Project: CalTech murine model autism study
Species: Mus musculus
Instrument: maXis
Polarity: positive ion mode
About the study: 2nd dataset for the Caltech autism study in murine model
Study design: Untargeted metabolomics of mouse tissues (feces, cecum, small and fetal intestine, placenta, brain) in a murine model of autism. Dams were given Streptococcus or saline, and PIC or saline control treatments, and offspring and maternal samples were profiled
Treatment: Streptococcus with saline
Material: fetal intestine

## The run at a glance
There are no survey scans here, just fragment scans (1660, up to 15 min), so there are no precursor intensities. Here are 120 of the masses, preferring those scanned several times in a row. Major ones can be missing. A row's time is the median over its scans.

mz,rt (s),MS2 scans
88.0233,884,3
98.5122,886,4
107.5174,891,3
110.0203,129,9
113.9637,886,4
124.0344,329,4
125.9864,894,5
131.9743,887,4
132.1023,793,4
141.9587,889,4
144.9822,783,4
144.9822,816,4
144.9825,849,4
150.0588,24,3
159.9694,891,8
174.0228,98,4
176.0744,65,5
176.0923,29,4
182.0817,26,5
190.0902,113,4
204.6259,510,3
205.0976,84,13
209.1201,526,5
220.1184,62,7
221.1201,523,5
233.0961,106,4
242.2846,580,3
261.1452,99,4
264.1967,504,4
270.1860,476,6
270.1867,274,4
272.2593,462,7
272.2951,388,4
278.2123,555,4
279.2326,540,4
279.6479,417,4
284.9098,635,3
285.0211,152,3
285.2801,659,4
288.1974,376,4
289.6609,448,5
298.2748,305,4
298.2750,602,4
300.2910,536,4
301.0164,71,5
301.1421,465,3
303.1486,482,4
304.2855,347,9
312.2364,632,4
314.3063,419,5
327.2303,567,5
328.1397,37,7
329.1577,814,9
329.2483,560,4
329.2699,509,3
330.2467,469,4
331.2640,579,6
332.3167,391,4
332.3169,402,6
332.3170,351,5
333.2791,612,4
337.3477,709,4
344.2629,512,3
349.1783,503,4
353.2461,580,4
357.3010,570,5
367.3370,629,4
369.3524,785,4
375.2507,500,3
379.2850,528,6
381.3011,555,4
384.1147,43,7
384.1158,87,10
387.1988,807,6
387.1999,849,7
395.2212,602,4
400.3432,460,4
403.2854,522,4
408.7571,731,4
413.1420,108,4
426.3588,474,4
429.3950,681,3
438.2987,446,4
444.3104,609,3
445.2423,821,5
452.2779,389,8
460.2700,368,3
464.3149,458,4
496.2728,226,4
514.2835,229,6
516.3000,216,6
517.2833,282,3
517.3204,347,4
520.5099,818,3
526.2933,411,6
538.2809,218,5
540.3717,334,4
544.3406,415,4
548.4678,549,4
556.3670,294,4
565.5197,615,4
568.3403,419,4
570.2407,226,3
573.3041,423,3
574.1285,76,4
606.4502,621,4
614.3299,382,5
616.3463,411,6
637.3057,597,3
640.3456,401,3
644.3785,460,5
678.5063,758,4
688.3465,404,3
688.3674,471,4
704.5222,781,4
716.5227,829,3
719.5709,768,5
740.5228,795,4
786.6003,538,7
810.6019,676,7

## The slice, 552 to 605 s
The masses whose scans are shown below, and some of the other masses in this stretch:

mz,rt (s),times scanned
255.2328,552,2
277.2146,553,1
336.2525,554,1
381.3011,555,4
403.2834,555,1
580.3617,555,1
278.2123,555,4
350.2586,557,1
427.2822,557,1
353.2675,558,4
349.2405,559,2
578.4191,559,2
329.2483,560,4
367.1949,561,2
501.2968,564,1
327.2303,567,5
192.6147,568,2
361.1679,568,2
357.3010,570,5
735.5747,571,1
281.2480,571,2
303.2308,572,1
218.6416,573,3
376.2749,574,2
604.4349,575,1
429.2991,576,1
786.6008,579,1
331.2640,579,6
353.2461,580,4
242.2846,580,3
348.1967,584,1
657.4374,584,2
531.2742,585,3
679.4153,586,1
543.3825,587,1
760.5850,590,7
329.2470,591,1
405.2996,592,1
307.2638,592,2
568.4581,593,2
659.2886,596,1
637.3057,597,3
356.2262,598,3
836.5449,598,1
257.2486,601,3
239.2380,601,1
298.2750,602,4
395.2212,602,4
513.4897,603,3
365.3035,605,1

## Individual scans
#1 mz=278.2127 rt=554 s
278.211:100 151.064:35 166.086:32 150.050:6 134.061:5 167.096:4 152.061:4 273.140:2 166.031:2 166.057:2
Tentatively 2-Ethylhexyl 4-(dimethylamino)benzoate, CCCCC(CC)COC(=O)c1ccc(N(C)C)cc1 or a related isomer (C17H27NO2, [M+H]+). Likely class: Benzene and substituted derivatives. A better scan would help confirm this.
Possible structures for C17H27NO2 [M+H]+ (probability): 2-Ethylhexyl 4-(dimethylamino)benzoate, CCCCC(CC)COC(=O)c1ccc(N(C)C)cc1: 0.39; Terbucarb, CNC(=O)Oc1c(C(C)(C)C)cc(C)cc1C(C)(C)C: 0.11; none of these: 0.50
Peaks: 278.211 = C17H28NO2+ (precursor); 166.086 = C9H12NO2+; 151.064 = C8H9NO2+•; 134.061 = C8H8NO+

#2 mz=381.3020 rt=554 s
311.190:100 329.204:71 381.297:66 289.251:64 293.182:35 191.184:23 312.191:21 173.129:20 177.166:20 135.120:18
Small ions: 173.129 C8H17N2O2+.

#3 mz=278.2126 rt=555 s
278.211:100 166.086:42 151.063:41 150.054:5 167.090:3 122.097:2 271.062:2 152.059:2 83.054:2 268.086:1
Tentatively 2-Ethylhexyl 4-(dimethylamino)benzoate, CCCCC(CC)COC(=O)c1ccc(N(C)C)cc1 or a related isomer (C17H27NO2, [M+H]+). Likely class: Benzene and substituted derivatives. A better scan would help confirm this.
Possible structures for C17H27NO2 [M+H]+ (probability): 2-Ethylhexyl 4-(dimethylamino)benzoate, CCCCC(CC)COC(=O)c1ccc(N(C)C)cc1: 0.39; Terbucarb, CNC(=O)Oc1c(C(C)(C)C)cc(C)cc1C(C)(C)C: 0.11; none of these: 0.50
Peaks: 278.211 = C17H28NO2+ (precursor); 166.086 = C9H12NO2+; 151.063 = C8H9NO2+•; 122.097 = C8H12N+

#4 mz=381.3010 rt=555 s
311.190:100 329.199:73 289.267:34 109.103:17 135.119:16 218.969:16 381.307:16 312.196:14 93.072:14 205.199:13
Tentative composition C23H41O4+. A better scan would help confirm this. Some main peaks are unassigned, so the spectrum may be mixed.

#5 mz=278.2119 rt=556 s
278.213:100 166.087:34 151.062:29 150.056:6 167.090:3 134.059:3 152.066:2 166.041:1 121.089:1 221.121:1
Tentatively 2-Ethylhexyl 4-(dimethylamino)benzoate, CCCCC(CC)COC(=O)c1ccc(N(C)C)cc1 or a related isomer (C17H27NO2, [M+H]+). Likely class: Benzene and substituted derivatives. A better scan would help confirm this.
Possible structures for C17H27NO2 [M+H]+ (probability): 2-Ethylhexyl 4-(dimethylamino)benzoate, CCCCC(CC)COC(=O)c1ccc(N(C)C)cc1: 0.39; Terbucarb, CNC(=O)Oc1c(C(C)(C)C)cc(C)cc1C(C)(C)C: 0.11; none of these: 0.50
Peaks: 278.213 = C17H28NO2+ (precursor); 166.087 = C9H12NO2+; 151.062 = C8H9NO2+•; 150.056 = C8H8NO2+

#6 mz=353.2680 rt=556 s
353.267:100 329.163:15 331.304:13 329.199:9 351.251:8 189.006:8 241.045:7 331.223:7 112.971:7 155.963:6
Tentative composition C19H38NaO4+. Another ion of the same compound would help confirm this.

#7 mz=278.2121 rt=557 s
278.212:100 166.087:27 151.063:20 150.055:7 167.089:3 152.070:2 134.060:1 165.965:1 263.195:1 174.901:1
C17H27NO2, seen as [M+H]+; assigned to 2-Ethylhexyl 4-(dimethylamino)benzoate, CCCCC(CC)COC(=O)c1ccc(N(C)C)cc1. Likely class: Benzene and substituted derivatives.
Possible structures for C17H27NO2 [M+H]+ (probability): 2-Ethylhexyl 4-(dimethylamino)benzoate, CCCCC(CC)COC(=O)c1ccc(N(C)C)cc1: 0.96; none of these: 0.04
Peaks: 278.212 = C17H28NO2+ (precursor); 166.087 = C9H12NO2+ from *OC(=O)c1ccc(N(C)C)cc1; 151.063 = C8H9NO2+•; 150.055 = C8H8NO2+; 134.060 = C8H8NO+

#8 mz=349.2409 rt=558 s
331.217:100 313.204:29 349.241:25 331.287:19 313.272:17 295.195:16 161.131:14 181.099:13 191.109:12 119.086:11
Small ions: 119.086 C9H11+.

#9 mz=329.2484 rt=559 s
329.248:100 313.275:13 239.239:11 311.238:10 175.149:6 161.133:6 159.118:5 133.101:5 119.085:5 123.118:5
Composition C22H33O2+; not identified further.
Peaks: 329.248 = C22H33O2+ (precursor); 311.238 = C22H31O+ loss of H2O; 175.149 = C13H19+; 161.133 = C12H17+; 159.118 = C12H15+; 133.101 = C10H13+; 119.085 = C9H11+

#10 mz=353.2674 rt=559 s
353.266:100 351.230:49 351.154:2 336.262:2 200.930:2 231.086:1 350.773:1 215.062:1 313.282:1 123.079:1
Composition C19H38NaO4+; not identified further. Another ion of the same compound would help confirm this.

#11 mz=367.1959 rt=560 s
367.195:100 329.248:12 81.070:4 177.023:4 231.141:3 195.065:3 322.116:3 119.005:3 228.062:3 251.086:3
Small ions: 81.070 C6H9+.

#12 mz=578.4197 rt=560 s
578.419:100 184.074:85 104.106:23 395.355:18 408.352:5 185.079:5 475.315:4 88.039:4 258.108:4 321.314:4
LPC 22:1, C30H60NO7P, [M+H]+; lysophosphatidylcholine by its class-specific fragments.
Peaks: 578.419 = C30H61NO7P+ (precursor); 395.355 = C28H45N+•; 184.074 = C5H15NO4P+; 88.039 = C3H6NO2+

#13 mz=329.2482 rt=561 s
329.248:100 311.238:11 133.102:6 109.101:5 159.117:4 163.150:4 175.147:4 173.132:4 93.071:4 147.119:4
Composition C22H33O2+; not identified further.
Peaks: 329.248 = C22H33O2+ (precursor); 311.238 = C22H31O+ loss of H2O; 173.132 = C13H17+; 159.117 = C12H15+; 133.102 = C10H13+; 109.101 = C8H13+; 93.071 = C7H9+

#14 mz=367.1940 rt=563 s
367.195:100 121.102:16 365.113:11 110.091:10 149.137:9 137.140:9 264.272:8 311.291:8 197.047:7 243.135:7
Small ions: 121.102 C9H13+.

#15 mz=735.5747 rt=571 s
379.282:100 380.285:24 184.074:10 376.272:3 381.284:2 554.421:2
Composition C42H80NaO8+; not identified further. Likely class: Glycerolipids.
Peaks: 379.282 = C21H40NaO4+

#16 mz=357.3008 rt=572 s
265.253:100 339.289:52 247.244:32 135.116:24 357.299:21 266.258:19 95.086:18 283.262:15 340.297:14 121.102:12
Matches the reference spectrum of MG 18:1: C21H40O4, ion [M+H]+. Class: monoacylglycerol.
Peaks: 357.299 = C21H41O4+ (precursor); 339.289 = C21H39O3+ loss of H2O; 265.253 = C18H33O+ loss of C3H8O3; 121.102 = C9H13+; 95.086 = C7H11+

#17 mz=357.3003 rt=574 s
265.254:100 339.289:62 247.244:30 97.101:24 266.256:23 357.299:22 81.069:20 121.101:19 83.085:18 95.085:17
Composition C21H41O4+; not identified further. Likely class: Glycerolipids.
Peaks: 357.299 = C21H41O4+ (precursor); 339.289 = C21H39O3+ loss of H2O; 265.254 = C18H33O+ loss of C3H8O3; 121.101 = C9H13+; 97.101 = C7H13+; 95.085 = C7H11+; 83.085 = C6H11+

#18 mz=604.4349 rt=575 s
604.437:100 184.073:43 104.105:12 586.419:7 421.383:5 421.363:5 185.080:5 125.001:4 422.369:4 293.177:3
Probably LPC 24:2, C32H62NO7P, as [M+H]+.
Peaks: 604.437 = C32H63NO7P+ (precursor); 293.177 = C17H25O4+; 184.073 = C5H15NO4P+

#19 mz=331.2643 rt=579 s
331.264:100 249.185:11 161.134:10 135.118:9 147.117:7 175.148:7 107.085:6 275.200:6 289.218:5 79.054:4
Composition C22H35O2+; not identified further.
Peaks: 331.264 = C22H35O2+ (precursor); 289.218 = C19H29O2+ loss of C3H6; 275.200 = C18H27O2+ loss of C4H8; 249.185 = C16H25O2+ loss of C6H10; 175.148 = C13H19+; 161.134 = C12H17+; 147.117 = C11H15+; 135.118 = C10H15+; 107.085 = C8H11+; 79.054 = C6H7+

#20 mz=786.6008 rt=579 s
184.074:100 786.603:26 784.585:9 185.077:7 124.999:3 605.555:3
PC 36:2, C44H84NO8P, [M+H]+; phosphatidylcholine by its class-specific fragments.
Peaks: 786.603 = C44H85NO8P+ (precursor); 184.074 = C5H15NO4P+

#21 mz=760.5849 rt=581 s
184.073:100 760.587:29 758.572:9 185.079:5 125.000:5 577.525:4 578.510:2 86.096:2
Level 3: PC 34:1 | C42H82NO8P | [M+H]+.
Peaks: 760.587 = C42H83NO8P+ (precursor); 184.073 = C5H15NO4P+; 125.000 = C2H6O4P+

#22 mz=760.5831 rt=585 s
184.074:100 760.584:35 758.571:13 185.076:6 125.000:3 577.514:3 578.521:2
phosphatidylcholine; PC 34:1; C42H82NO8P; [M+H]+.
Peaks: 760.584 = C42H83NO8P+ (precursor); 184.074 = C5H15NO4P+

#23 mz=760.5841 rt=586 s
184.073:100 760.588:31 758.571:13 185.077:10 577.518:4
[M+H]+ of PC 34:1, C42H82NO8P (rule-based lipid annotation).
Peaks: 760.588 = C42H83NO8P+ (precursor); 184.073 = C5H15NO4P+

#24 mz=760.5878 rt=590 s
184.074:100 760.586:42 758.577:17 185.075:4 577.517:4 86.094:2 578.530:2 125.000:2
PC 34:1, C42H82NO8P, [M+H]+; phosphatidylcholine by its class-specific fragments.
Peaks: 760.586 = C42H83NO8P+ (precursor); 184.074 = C5H15NO4P+

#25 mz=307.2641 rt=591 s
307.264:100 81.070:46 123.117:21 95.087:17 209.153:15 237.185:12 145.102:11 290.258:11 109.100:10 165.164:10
Composition C20H35O2+; not identified further.
Peaks: 307.264 = C20H35O2+ (precursor); 237.185 = C15H25O2+ loss of C5H10; 165.164 = C12H21+; 145.102 = C11H13+; 123.117 = C9H15+; 95.087 = C7H11+; 81.070 = C6H9+

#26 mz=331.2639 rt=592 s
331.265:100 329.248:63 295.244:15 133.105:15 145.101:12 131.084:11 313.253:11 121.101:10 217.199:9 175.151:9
Composition C22H35O2+; not identified further.

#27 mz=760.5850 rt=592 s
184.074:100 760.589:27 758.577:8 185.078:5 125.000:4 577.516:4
phosphatidylcholine; PC 34:1; C42H82NO8P; [M+H]+.
Peaks: 760.589 = C42H83NO8P+ (precursor); 184.074 = C5H15NO4P+; 125.000 = C2H6O4P+

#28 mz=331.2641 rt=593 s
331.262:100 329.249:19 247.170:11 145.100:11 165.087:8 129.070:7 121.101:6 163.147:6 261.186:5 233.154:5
Small ions: 129.070 C10H9+, 121.101 C9H13+.

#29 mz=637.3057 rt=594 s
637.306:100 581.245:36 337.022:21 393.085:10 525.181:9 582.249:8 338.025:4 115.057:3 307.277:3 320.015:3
Tentative composition C23H46N6NaO13+. A better scan would help confirm this.

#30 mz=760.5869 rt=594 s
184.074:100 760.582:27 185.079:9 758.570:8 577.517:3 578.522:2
Lipid: PC 34:1 (C42H82NO8P, [M+H]+).
Peaks: 760.582 = C42H83NO8P+ (precursor); 184.074 = C5H15NO4P+

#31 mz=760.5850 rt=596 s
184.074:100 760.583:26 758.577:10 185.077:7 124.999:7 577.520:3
[M+H]+ of PC 34:1, C42H82NO8P (rule-based lipid annotation).
Peaks: 184.074 = C5H15NO4P+

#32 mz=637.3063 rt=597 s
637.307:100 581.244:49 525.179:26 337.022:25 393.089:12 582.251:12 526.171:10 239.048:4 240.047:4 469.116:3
Tentative composition C23H46N6NaO13+. A better scan would help confirm this.
Possible structures for C23H46N6O13 [M+Na]+ (probability): Neomycin, NCC1OC(OC2C(CO)OC(OC3C(O)C(N)CC(N)C3OC3OC(CN)C(O)C(O)C3N)C2O)C(N)C(O)C1O: 0.23; none of these: 0.77
Peaks: 637.307 = C23H46N6NaO13+ (precursor); 525.179 = C15H30N6NaO13+; 469.116 = C11H22N6NaO13+; 240.047 = C5H10N3O8+

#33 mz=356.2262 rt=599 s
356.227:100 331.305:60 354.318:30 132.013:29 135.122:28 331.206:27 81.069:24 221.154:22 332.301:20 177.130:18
Unknown.

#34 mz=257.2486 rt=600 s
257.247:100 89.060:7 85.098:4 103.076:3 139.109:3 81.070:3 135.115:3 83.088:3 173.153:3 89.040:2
Ion C16H33O2+, likely [M+H]+ of C16H32O2; structure open.

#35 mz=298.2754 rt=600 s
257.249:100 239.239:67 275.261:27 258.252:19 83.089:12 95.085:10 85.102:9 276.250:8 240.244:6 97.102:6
Composition C18H36NO2+; not identified further.
Peaks: 257.249 = C16H33O2+ loss of C2H3N; 239.239 = C16H31O+ loss of C2H5NO; 97.102 = C7H13+; 85.102 = C6H13+

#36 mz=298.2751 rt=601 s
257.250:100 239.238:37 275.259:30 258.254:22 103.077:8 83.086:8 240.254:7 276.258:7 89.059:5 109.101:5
Composition C18H36NO2+; not identified further. A better scan would help confirm this.

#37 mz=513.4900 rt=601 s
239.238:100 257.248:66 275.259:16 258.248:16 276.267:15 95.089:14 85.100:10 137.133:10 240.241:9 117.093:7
Elutes with scan 34, and together they fit one molecule, C16H32O2, as [M+H]+ there and [2M+H]+ here. So this ion is probably C32H65O4+.
Peaks: 275.259 = C16H35O3+; 257.248 = C16H33O2+; 239.238 = C16H31O+; 137.133 = C10H17+

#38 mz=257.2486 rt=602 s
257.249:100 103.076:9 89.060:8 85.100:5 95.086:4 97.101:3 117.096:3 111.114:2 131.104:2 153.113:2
Composition C16H33O2+; not identified further.

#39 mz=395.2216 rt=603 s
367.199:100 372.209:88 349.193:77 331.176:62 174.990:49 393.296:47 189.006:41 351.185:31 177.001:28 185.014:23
Unknown.

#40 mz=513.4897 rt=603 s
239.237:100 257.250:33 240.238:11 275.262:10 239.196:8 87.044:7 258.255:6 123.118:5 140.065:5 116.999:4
Appears at about the same time as scan 34, and together they fit one molecule, C16H32O2, as [M+H]+ there and [2M+H]+ here. That would make the ion C32H65O4+.
Peaks: 239.237 = C16H31O+; 87.044 = C4H7O2+

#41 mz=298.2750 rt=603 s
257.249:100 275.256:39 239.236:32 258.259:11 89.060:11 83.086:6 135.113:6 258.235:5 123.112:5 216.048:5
Composition C18H36NO2+; not identified further.
Peaks: 257.249 = C16H33O2+ loss of C2H3N; 83.086 = C6H11+

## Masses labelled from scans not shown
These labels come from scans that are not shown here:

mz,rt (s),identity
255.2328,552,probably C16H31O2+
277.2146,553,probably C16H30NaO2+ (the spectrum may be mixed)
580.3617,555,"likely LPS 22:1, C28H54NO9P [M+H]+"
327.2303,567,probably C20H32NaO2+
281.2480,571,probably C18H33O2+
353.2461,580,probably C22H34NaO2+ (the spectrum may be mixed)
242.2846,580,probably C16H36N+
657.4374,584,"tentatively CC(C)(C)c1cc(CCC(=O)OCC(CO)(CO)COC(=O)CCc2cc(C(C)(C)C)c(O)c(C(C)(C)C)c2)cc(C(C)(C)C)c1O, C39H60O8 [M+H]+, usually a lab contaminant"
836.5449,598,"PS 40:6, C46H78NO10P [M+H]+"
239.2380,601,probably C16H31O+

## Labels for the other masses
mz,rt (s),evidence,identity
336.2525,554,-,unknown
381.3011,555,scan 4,tentatively C23H41O4+ (the spectrum may be mixed)
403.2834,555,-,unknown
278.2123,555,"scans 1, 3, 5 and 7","2-Ethylhexyl 4-(dimethylamino)benzoate, C17H27NO2 [M+H]+"
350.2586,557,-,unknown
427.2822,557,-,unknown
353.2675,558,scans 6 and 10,tentatively C19H38NaO4+
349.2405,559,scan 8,unknown
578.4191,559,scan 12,"LPC 22:1, C30H60NO7P [M+H]+"
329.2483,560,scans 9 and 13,C22H33O2+
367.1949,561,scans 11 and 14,unknown
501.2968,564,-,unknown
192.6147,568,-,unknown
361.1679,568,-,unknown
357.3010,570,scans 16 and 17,"putatively MG 18:1, C21H40O4 [M+H]+"
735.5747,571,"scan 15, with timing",probably [2M+Na]+ of the molecule that gives 357.3010 (putatively MG 18:1)
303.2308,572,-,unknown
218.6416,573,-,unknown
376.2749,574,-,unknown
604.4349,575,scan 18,"likely LPC 24:2, C32H62NO7P [M+H]+"
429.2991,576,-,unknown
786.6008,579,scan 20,"PC 36:2, C44H84NO8P [M+H]+"
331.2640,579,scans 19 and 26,C22H35O2+
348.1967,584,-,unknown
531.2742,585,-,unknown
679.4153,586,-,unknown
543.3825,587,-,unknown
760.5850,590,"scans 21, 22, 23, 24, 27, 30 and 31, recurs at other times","PC 34:1, C42H82NO8P [M+H]+ (perhaps background, or a peak's tail)"
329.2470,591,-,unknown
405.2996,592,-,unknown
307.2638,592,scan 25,C20H35O2+
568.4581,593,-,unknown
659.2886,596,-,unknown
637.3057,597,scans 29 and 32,tentatively C23H46N6NaO13+
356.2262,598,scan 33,unknown
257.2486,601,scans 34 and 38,probably C16H32O2 [M+H]+
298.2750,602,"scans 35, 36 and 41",C18H36NO2+
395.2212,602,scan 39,unknown
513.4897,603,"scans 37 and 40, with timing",probably [2M+H]+ of the molecule that gives 257.2486 (C16H32O2)
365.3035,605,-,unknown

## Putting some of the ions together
- At 570 s, 2 masses probably come from one molecule, putatively MG 18:1 (C21H40O4): 357.3010 [M+H]+ and 735.5747 [2M+Na]+.
- At 601 s, 2 masses probably come from one molecule, C16H32O2: 257.2486 [M+H]+ and 513.4897 [2M+H]+.